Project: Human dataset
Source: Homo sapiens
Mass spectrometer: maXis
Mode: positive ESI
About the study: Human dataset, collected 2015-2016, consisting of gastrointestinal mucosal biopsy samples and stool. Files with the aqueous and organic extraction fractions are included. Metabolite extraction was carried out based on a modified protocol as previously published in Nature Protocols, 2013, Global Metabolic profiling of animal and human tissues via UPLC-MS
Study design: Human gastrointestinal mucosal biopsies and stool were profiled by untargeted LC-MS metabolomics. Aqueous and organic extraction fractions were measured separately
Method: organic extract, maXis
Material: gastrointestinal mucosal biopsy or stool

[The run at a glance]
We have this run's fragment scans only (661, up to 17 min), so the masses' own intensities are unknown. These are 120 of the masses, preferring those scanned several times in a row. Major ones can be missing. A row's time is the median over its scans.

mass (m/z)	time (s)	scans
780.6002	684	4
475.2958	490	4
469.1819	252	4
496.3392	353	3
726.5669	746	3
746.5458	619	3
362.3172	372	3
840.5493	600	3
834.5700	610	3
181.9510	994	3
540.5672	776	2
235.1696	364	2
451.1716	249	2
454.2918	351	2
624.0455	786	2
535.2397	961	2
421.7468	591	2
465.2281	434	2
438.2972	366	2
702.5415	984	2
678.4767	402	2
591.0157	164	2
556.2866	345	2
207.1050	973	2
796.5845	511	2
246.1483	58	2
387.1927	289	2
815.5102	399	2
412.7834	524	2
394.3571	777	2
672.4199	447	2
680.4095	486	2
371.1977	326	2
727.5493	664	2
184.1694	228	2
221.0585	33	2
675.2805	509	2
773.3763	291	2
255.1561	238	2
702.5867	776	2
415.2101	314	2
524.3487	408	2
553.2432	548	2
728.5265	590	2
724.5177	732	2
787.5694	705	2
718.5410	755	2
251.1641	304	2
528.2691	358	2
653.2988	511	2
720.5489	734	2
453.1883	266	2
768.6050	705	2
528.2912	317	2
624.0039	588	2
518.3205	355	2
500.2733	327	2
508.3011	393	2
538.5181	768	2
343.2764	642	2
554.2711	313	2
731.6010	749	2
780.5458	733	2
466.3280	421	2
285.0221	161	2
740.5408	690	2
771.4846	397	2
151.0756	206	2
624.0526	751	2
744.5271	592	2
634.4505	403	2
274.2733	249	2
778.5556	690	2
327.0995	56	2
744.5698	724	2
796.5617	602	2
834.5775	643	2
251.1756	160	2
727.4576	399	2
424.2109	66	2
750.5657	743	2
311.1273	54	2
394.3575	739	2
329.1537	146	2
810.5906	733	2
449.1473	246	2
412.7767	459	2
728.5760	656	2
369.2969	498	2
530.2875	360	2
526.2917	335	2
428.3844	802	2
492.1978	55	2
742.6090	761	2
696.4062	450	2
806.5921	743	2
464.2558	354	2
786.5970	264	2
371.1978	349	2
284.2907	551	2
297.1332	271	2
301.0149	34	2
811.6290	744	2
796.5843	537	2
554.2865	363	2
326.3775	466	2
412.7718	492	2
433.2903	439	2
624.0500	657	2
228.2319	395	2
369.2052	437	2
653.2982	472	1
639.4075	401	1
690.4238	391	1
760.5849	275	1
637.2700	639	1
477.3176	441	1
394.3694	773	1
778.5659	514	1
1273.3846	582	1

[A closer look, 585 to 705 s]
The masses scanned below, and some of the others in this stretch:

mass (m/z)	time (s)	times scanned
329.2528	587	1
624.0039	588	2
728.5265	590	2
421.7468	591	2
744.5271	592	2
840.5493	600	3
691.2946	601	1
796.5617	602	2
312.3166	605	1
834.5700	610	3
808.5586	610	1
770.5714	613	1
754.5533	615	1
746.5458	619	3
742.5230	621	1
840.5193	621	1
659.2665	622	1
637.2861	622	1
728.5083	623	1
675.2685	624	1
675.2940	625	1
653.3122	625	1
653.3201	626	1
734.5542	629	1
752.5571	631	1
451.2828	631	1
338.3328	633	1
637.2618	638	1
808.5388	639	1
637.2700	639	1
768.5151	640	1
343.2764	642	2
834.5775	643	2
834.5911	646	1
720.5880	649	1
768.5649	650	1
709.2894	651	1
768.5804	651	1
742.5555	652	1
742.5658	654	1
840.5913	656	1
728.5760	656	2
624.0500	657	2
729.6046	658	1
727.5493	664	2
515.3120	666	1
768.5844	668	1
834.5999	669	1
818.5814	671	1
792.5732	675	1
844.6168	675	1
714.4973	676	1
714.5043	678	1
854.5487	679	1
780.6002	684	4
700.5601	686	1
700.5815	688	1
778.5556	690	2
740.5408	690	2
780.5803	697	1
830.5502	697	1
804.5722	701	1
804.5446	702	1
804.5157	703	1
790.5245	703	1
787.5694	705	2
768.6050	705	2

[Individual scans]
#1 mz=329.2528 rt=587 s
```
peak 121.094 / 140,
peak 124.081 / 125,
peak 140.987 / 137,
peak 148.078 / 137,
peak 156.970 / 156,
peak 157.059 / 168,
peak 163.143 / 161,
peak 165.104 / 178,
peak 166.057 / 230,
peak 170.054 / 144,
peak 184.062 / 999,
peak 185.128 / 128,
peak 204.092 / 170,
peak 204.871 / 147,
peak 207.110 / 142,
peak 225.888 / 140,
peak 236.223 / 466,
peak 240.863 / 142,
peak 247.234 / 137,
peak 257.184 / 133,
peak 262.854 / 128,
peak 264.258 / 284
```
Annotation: Small ions: 163.143 C7H19N2O2+.

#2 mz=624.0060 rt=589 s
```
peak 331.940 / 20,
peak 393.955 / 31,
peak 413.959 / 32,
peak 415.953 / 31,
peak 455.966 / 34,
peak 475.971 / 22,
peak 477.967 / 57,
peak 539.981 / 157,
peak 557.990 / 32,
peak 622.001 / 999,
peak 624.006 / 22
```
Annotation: Reads as inorganic or metal-containing ion. Confidence 0.80.

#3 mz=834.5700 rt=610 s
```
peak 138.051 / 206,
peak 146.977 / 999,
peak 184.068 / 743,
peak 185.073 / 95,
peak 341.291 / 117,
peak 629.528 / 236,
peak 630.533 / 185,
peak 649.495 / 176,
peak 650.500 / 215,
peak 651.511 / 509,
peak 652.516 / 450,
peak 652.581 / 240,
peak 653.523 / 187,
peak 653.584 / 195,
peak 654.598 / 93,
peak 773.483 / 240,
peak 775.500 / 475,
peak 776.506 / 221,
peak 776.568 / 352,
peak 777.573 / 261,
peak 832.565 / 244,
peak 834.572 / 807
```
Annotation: Losses from the precursor: C3H9N to 775.500.

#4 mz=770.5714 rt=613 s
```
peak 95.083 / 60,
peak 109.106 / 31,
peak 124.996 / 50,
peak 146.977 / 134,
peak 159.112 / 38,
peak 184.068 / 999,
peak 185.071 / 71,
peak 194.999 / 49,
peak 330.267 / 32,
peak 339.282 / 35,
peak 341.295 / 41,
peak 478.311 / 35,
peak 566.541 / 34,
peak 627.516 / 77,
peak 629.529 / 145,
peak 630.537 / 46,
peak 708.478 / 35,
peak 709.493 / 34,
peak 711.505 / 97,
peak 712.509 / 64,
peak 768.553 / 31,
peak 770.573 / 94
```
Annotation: Ion formula C43H81NO8P+; adduct and structure open. Much of the strong signal is not assigned to this ion.

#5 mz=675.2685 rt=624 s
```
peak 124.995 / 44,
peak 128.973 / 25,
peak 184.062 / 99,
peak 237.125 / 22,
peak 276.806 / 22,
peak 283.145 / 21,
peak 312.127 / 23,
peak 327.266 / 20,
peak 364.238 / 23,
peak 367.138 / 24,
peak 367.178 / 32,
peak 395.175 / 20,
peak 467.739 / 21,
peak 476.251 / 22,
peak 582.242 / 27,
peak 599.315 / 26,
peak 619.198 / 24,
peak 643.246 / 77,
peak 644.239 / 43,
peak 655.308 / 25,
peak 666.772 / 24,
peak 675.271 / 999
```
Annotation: Losses from the precursor: CH4O to 643.246.

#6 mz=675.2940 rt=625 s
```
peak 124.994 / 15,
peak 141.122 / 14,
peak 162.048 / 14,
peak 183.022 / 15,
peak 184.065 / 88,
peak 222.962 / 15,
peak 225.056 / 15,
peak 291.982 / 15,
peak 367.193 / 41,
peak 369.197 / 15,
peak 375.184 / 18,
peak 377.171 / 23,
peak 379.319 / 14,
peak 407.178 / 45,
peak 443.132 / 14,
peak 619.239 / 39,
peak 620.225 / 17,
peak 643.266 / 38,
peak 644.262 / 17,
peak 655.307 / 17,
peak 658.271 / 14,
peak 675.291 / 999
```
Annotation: Losses from the precursor: NH3 to 658.271, CH4O to 643.266.

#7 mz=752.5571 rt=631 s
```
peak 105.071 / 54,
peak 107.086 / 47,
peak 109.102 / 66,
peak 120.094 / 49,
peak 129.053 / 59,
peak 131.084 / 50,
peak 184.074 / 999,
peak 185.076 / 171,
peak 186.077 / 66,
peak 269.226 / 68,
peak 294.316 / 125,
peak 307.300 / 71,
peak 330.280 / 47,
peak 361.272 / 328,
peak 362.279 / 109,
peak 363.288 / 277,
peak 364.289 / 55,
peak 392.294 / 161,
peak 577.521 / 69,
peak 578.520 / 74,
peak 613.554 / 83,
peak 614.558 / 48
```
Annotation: Fragments: 363.288 C23H39O3+, 361.272 C23H37O3+. Ion formula C43H79NO7P+; adduct and structure open. Confidence 0.98. Likely class: Glycerophospholipids.

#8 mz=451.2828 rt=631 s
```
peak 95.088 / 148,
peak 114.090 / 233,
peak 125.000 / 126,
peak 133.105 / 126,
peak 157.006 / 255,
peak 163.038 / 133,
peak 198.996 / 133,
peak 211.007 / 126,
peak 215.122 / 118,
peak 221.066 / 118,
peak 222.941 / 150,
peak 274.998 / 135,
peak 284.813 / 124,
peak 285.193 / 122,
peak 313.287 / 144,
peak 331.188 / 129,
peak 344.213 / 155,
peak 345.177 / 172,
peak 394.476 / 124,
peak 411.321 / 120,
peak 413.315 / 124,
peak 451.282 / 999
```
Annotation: Tentative composition C22H44O7P+. This scan alone may not settle the call.

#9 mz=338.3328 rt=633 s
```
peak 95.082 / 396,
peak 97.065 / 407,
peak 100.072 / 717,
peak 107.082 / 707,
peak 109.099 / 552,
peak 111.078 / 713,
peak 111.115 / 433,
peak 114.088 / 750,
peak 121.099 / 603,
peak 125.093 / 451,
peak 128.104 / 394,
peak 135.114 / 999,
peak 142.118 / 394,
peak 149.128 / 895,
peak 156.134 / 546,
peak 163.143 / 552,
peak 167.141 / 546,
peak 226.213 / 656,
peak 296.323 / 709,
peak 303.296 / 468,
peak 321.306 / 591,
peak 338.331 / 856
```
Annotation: Losses from the precursor: NH3 to 321.306, H2O + NH3 to 303.296, C2H2O to 296.323.

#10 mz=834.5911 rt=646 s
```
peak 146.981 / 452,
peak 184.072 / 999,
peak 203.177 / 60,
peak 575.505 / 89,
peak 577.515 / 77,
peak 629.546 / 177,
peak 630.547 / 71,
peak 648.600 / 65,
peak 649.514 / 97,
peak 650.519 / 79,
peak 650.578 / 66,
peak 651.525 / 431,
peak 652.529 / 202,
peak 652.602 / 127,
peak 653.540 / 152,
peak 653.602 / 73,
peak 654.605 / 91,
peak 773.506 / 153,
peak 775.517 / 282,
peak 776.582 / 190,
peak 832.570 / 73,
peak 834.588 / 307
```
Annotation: Losses from the precursor: C3H9N to 775.517. Tentatively the lipid PC 40:6 (C48H84NO8P, [M+H]+). This scan alone may not settle the call. Confidence 0.65.

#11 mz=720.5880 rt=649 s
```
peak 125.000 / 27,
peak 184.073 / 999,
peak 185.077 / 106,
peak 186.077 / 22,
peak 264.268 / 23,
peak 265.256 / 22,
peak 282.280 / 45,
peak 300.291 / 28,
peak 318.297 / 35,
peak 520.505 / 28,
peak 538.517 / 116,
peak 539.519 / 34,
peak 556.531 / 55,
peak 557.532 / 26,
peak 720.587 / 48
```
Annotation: Assigned product ions: 556.531 C34H70NO4+, 538.517 C34H68NO3+. Lipid: PC O-32:0 (C40H82NO7P, [M+H]+).

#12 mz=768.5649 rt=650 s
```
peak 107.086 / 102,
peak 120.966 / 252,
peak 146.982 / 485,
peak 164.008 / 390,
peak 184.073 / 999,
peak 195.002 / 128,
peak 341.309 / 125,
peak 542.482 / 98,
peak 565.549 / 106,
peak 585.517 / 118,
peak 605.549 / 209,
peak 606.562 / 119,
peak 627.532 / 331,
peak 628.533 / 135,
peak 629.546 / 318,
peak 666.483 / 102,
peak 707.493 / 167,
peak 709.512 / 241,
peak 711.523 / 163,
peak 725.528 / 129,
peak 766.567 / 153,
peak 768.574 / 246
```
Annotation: Small ions: 107.086 C8H11+.

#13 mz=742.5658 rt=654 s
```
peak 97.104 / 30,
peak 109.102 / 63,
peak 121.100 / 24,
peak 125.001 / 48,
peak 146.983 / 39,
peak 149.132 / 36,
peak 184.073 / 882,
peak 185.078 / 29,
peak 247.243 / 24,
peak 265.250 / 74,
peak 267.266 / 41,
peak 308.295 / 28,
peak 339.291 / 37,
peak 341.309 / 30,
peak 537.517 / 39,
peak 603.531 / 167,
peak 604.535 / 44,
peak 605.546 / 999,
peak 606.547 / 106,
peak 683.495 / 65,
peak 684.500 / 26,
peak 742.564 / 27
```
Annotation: Small ions: 109.102 C8H13+. Candidate ion formulas, none certain: C40H82NNaO7P+ 0.12.

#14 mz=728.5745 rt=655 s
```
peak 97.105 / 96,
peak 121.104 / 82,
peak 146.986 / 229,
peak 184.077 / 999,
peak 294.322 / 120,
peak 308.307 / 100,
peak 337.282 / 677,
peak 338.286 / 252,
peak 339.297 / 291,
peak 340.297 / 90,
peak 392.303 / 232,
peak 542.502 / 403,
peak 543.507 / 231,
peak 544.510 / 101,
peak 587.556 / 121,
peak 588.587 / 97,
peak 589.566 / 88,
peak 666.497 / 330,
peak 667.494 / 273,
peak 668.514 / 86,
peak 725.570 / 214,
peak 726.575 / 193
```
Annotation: Losses from the precursor: C2H8NO4P to 587.556.

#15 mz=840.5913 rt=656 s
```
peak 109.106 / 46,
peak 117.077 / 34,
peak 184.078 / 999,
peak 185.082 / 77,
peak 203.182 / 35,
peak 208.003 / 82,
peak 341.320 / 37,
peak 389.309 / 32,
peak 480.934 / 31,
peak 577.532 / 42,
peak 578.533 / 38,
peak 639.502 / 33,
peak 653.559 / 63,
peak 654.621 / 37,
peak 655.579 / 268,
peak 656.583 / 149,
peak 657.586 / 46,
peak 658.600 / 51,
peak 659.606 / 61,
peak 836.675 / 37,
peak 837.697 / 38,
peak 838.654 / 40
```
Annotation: Tentative composition C48H84NNaO7P+. Another ion of the same compound would help confirm this.

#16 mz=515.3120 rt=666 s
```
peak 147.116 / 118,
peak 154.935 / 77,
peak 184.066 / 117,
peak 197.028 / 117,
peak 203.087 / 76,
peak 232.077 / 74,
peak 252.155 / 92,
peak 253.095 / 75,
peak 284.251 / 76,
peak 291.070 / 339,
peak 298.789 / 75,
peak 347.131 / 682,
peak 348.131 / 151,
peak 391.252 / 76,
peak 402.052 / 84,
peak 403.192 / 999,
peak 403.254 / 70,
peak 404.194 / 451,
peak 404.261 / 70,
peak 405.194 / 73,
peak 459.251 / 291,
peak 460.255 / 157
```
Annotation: Losses from the precursor: C4H8 to 459.251. Small ions: 147.116 C11H15+.

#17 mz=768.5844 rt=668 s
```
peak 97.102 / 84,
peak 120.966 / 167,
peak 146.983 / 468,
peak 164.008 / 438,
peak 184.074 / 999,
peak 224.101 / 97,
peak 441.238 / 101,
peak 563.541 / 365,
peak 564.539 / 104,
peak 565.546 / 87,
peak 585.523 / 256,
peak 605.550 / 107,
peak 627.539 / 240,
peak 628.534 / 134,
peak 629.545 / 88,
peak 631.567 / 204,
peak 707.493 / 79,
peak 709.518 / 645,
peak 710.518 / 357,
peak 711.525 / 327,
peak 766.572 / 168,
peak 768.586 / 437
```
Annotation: Peaks explained: 709.518 C39H75NaO7P+, 146.983 C4H4O4P+. Tentative composition C42H84NNaO7P+. Confidence 0.74. Likely class: Glycerophospholipids.

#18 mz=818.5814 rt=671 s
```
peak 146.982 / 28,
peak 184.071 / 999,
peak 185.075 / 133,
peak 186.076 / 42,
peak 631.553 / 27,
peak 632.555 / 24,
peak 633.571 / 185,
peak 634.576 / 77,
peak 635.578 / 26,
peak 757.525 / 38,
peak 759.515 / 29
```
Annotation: Tentative composition C44H85NO10P+. The call may need more than this one scan. Confidence 0.51.

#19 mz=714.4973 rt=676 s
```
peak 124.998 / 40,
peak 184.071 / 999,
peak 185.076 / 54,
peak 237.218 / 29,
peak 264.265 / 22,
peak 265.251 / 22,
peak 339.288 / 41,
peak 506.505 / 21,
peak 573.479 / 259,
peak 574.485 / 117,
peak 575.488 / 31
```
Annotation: Fragments: 339.288 C21H39O3+, 124.998 C2H6O4P+. Ion formula C39H73NO8P+; adduct and structure open. Confidence 0.92. Likely class: Glycerophospholipids.

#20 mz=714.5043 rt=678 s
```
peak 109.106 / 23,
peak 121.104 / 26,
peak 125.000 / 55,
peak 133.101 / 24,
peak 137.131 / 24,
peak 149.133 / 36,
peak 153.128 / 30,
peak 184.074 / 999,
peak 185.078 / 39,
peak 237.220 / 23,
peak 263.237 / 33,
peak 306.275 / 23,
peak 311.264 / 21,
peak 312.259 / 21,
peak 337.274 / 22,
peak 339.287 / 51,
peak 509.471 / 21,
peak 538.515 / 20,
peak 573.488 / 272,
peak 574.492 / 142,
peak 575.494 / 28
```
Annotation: Assigned product ions: 574.492 C33H69NO4P+, 573.488 C37H65O4+. Ion formula C39H73NO8P+; adduct and structure open. Confidence 0.92. Likely class: Glycerophospholipids.

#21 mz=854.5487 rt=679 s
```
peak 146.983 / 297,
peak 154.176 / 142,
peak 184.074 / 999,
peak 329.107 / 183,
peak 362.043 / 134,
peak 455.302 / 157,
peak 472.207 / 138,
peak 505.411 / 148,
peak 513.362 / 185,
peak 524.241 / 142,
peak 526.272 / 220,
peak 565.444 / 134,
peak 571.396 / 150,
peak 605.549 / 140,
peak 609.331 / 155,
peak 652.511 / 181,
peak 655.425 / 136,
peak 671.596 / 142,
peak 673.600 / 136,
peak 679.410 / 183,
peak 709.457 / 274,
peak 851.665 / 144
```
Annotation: No annotation.

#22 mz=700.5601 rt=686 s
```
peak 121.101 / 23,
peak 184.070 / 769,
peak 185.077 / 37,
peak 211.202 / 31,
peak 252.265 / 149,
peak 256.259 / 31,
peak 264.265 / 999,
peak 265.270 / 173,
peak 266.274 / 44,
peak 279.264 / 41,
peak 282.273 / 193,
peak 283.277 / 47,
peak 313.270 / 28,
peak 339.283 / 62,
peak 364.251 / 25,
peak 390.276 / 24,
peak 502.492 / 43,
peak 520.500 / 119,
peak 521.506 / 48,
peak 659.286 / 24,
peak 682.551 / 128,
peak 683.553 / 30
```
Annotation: Losses from the precursor: H2O to 682.551, C6H12O6 to 520.500. Tentative composition C40H79NO6P+. Another ion of the same compound would help confirm this. Much of the strong signal is not assigned to this ion.

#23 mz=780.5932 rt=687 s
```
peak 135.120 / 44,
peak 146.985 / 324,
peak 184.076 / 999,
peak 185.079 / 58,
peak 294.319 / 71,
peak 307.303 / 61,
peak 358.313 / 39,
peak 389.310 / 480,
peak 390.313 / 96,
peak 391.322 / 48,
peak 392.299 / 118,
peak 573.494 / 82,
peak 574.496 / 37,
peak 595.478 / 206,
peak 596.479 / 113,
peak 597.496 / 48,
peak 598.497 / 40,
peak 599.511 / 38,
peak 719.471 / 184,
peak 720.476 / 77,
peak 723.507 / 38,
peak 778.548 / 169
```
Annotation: Tentative composition C45H83NO7P+.

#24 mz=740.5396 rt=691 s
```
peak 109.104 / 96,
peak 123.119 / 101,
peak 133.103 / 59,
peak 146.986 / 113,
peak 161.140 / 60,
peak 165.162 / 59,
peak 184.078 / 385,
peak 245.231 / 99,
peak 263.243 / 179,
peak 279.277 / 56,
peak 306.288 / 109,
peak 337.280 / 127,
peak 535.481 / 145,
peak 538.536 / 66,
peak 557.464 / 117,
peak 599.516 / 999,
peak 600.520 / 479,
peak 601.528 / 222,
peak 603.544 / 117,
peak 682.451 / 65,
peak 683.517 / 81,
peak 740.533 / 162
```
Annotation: Losses from the precursor: C2H8NO4P to 599.516. Small ions: 161.140 C6H17N4O+.

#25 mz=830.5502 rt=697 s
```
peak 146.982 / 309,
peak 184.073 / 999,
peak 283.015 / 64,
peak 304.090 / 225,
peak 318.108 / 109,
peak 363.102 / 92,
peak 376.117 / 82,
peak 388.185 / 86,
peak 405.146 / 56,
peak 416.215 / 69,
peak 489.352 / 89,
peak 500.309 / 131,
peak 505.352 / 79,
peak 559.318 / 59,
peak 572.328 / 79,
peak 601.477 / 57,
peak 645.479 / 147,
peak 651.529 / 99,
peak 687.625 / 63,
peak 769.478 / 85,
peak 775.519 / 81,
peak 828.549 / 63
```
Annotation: Fragment formulas: 489.352 C30H49O5+, 388.185 C18H31NO6P+, 318.108 C13H21NO6P+. Tentative composition C44H81NO11P+. Confidence 0.54.

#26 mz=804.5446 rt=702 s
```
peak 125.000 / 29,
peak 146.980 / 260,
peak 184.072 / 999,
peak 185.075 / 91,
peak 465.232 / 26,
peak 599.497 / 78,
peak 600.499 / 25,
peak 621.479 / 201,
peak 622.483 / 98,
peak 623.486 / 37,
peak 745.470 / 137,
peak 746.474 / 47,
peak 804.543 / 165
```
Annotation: Fragments: 745.470 C41H71NaO8P+, 146.980 C2H5NaO4P+. Ion formula C44H80NNaO8P+; adduct and structure open. Confidence 0.98. Likely class: Glycerophospholipids.

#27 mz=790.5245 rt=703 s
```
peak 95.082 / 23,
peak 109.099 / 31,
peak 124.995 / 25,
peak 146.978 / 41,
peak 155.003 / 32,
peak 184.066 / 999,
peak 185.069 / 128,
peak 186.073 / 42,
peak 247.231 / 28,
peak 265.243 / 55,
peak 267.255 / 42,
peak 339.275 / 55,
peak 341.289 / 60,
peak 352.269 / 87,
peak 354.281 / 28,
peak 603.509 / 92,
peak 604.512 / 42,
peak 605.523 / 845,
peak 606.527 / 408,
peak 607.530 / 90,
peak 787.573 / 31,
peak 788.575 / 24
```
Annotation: Assigned product ions: 605.523 C35H74O5P+, 603.509 C35H72O5P+, 352.269 C17H38NO6+. Ion C41H77NO11P+, likely [M+H]+ of C41H76NO11P; structure open. Confidence 0.75.

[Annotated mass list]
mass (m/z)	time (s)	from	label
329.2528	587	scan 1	unknown
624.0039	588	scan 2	probably an inorganic or metal-containing ion
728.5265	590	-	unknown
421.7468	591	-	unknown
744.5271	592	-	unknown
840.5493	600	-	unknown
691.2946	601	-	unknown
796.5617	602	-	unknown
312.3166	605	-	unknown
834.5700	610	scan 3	unknown
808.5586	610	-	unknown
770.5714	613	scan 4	probably C43H81NO8P+ (the spectrum may be mixed)
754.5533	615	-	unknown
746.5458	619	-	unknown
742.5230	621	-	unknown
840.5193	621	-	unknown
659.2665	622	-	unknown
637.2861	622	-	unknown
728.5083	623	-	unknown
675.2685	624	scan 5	unknown
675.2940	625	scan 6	unknown
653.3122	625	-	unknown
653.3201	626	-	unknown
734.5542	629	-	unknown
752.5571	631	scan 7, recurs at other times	C43H79NO7P+ (perhaps background, or a peak's tail)
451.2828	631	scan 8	tentatively C22H44O7P+
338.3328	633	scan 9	unknown
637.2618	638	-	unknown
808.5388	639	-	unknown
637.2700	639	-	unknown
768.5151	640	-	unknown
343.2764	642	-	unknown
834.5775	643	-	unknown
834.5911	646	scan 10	tentatively PC 40:6, C48H84NO8P [M+H]+
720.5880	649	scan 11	PC O-32:0, C40H82NO7P [M+H]+
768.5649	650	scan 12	unknown
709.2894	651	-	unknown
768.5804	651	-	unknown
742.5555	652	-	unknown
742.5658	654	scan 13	unknown
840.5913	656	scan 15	tentatively C48H84NNaO7P+
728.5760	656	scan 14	unknown
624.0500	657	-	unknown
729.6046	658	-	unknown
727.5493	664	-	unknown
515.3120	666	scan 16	unknown
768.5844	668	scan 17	tentatively C42H84NNaO7P+
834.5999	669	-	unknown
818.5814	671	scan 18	tentatively C44H85NO10P+
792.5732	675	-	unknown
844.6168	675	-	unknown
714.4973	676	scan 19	C39H73NO8P+
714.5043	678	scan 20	C39H73NO8P+
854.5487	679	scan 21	unknown
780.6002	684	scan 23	tentatively C45H83NO7P+
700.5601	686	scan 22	tentatively C40H79NO6P+ (the spectrum may be mixed)
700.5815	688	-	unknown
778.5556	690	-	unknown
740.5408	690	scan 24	unknown
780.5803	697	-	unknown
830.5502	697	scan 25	tentatively C44H81NO11P+
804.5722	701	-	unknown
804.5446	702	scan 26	C44H80NNaO8P+
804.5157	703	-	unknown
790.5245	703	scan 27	probably C41H76NO11P [M+H]+
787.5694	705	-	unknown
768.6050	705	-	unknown